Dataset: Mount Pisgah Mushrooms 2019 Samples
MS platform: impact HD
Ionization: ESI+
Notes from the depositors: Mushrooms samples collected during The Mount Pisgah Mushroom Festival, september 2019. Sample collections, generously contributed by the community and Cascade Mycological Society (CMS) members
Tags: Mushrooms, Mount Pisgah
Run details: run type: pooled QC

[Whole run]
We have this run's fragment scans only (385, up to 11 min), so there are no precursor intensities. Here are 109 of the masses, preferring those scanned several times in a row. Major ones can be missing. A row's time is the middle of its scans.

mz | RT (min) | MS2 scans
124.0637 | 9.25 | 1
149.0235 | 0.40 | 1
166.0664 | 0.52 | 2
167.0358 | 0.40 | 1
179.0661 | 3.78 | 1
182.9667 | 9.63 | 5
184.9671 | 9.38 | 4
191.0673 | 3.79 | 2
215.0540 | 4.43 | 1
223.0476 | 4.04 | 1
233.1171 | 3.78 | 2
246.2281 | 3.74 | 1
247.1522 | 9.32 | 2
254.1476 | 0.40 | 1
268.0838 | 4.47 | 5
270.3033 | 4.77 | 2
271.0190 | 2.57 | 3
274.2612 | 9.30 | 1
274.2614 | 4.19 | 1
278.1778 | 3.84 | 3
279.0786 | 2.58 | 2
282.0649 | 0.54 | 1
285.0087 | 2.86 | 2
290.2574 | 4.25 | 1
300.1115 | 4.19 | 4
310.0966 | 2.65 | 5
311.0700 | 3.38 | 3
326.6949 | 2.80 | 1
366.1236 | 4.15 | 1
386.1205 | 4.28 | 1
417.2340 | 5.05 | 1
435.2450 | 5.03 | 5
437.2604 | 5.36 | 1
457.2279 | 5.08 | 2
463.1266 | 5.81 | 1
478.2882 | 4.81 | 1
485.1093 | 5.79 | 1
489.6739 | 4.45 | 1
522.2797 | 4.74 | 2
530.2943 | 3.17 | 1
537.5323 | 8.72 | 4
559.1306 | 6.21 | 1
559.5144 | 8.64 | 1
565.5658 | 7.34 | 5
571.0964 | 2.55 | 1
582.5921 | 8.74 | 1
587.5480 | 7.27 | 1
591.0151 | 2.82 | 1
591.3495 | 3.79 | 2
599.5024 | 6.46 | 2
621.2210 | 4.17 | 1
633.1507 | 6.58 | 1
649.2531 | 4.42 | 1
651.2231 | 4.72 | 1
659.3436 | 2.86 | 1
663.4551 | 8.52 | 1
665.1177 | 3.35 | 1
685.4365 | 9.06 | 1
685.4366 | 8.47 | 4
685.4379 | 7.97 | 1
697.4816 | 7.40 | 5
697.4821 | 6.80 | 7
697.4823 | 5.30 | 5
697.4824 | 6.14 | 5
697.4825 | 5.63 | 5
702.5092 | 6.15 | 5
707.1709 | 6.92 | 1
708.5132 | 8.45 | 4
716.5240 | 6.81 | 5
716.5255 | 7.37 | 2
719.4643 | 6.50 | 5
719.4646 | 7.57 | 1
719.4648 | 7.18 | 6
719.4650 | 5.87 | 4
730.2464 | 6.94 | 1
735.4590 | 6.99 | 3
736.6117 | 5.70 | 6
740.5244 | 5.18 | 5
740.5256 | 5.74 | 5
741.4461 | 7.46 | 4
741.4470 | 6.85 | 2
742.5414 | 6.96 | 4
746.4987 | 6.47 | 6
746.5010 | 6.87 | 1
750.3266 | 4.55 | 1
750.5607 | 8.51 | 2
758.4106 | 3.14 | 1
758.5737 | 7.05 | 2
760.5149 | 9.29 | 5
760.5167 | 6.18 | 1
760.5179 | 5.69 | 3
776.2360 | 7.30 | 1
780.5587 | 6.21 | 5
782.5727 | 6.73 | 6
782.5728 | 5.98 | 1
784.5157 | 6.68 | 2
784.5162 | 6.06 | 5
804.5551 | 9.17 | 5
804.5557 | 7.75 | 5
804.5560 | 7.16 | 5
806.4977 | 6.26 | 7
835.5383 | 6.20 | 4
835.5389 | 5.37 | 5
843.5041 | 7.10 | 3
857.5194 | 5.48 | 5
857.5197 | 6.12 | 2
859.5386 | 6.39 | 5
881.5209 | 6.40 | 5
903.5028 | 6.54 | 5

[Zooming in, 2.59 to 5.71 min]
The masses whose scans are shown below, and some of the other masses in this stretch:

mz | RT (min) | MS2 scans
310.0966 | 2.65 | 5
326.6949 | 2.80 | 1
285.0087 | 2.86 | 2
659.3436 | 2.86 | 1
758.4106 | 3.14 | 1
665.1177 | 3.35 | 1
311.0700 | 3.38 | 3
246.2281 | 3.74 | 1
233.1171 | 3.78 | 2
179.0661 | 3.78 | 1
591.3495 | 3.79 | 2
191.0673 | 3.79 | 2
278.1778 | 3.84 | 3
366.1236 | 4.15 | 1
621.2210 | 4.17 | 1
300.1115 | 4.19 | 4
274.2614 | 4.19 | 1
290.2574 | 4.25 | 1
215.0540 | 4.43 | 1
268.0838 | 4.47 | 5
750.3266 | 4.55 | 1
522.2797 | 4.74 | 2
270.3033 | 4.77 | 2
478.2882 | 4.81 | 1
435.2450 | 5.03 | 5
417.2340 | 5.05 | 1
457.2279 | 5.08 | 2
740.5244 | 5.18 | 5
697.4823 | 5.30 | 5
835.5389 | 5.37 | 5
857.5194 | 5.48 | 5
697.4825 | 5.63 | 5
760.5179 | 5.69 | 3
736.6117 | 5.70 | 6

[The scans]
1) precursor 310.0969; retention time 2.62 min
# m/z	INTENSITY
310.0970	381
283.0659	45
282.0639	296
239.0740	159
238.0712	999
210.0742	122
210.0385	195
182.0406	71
Mass differences fit C2H4 to 282.0639. No formula scored well. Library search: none.

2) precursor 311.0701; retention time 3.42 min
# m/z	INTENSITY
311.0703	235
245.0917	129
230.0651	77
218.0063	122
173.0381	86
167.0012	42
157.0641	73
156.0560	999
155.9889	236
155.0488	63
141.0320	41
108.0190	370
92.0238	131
Small ions: 108.0190 C4H2N3O+, 92.0238 C4H2N3+. No formula scored well. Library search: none.

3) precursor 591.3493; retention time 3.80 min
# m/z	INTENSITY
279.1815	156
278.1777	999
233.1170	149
Formula candidates: C28H51N2O11+ 0.13. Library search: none.

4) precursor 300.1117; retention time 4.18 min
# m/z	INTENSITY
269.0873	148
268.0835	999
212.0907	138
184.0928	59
Formula candidates: C10H22NO7S+ 0.15. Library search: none.

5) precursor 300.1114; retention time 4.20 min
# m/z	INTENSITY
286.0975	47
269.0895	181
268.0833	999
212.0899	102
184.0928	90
Mass differences fit CH4O to 268.0833. No formula scored well. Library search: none.

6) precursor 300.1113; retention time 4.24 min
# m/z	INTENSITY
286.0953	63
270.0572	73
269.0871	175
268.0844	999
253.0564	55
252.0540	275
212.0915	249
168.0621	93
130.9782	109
Mass differences fit CH4O to 268.0844. Formula candidates: C10H22NO7S+ 0.11. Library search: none.

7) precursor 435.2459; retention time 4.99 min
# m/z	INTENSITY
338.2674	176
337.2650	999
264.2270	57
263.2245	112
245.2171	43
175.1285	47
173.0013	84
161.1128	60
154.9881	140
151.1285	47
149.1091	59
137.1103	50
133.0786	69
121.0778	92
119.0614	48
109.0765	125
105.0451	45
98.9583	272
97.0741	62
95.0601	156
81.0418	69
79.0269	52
Small ions: 109.0765 C6H9N2+, 95.0601 C5H7N2+. No formula scored well. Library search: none.

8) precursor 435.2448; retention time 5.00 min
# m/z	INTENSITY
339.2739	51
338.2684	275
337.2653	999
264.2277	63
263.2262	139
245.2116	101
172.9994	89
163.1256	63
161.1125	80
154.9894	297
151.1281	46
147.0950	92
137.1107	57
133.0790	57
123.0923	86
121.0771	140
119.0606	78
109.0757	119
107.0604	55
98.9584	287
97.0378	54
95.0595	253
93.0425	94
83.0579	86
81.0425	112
Mass differences fit H3PO4 to 337.2653. Small ions: 123.0923 C7H11N2+, 119.0606 C7H7N2+, 109.0757 C6H9N2+, 107.0604 C6H7N2+, 95.0595 C5H7N2+. No formula scored well. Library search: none.

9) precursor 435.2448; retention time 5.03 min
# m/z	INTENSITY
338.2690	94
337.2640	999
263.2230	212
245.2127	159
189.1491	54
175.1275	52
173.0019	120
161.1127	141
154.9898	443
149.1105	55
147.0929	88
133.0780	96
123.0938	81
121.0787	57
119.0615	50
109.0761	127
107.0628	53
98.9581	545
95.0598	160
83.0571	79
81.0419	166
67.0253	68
Small ions: 109.0761 C6H9N2+, 95.0598 C5H7N2+. No formula scored well. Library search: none.

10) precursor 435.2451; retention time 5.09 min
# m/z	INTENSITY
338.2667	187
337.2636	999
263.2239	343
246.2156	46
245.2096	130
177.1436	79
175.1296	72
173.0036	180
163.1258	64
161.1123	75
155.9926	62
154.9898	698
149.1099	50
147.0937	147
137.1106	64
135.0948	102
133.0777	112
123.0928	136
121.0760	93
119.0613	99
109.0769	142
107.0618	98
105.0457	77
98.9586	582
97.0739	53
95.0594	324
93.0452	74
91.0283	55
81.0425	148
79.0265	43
Small ions: 121.0760 C7H9N2+, 91.0283 C5H3N2+. No formula scored well. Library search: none.

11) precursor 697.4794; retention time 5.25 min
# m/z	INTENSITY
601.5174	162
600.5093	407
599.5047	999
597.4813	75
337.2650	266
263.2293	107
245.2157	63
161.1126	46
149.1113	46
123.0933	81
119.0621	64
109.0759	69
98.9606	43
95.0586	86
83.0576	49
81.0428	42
Likely the lipid PA 36:4 (C39H69O8P, [M+H]+).
Peaks:
599.5047: C39H67O4+
601.5174: C39H69O4+

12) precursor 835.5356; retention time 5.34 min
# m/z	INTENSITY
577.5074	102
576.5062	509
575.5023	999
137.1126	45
A weak lead: PI 34:2, C43H79O13P, [M+H]+. This ion alone may not settle the call.
Peaks:
575.5023: C37H67O4+

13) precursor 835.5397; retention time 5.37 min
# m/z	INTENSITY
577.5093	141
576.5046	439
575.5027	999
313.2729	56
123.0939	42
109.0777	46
Ion formula probably C43H80O13P+. This ion alone may not settle the call.
Peaks:
313.2729: C19H37O3+
575.5027: C37H67O4+

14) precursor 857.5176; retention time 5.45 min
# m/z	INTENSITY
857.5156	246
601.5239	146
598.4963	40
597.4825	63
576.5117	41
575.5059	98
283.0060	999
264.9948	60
Ion formula probably C43H79NaO13P+. This scan alone may not settle the call.
Peaks:
575.5059: C37H67O4+
857.5156: C43H79NaO13P+ precursor

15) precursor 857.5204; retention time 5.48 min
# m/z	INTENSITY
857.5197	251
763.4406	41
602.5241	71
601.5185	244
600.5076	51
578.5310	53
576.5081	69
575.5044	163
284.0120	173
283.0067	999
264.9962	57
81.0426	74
Ion formula probably C43H79NaO13P+. This scan alone may not settle the call.
Peaks:
575.5044: C37H67O4+
857.5197: C43H79NaO13P+ precursor

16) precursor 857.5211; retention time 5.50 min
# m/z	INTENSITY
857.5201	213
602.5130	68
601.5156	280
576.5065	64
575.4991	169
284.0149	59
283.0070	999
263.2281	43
Ion formula probably C43H79NaO13P+. This scan alone may not settle the call.
Peaks:
575.4991: C35H68NaO4+
601.5156: C37H70NaO4+
857.5201: C43H79NaO13P+ precursor

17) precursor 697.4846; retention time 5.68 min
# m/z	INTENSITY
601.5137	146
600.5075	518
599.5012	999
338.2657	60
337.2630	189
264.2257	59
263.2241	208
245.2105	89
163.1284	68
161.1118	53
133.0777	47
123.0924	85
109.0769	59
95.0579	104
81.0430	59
Ion C39H70O8P+, likely [M+H]+ of C39H69O8P; structure open.

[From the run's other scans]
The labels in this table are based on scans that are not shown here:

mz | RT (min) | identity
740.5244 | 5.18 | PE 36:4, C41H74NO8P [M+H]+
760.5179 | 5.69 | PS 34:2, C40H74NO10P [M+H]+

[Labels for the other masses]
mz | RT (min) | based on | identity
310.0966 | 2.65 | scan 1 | unknown
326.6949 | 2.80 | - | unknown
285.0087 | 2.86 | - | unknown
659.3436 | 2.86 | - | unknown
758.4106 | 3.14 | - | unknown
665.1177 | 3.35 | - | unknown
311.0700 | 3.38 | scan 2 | unknown
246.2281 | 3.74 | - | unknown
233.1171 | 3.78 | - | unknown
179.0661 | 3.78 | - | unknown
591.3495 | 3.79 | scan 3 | unknown
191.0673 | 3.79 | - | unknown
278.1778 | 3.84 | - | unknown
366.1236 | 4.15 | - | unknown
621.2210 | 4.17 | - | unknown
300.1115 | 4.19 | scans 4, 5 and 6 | unknown
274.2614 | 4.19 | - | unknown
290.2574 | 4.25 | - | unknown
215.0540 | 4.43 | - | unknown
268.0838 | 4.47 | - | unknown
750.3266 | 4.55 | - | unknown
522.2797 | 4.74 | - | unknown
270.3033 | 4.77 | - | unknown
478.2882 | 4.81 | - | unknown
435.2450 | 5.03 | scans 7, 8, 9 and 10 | unknown
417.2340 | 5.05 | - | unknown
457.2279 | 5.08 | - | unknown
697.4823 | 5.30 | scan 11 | likely PA 36:4, C39H69O8P [M+H]+
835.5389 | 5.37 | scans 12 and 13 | tentatively PI 34:2, C43H79O13P [M+H]+
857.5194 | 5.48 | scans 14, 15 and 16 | tentatively C43H79NaO13P+
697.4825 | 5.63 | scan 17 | probably C39H69O8P [M+H]+
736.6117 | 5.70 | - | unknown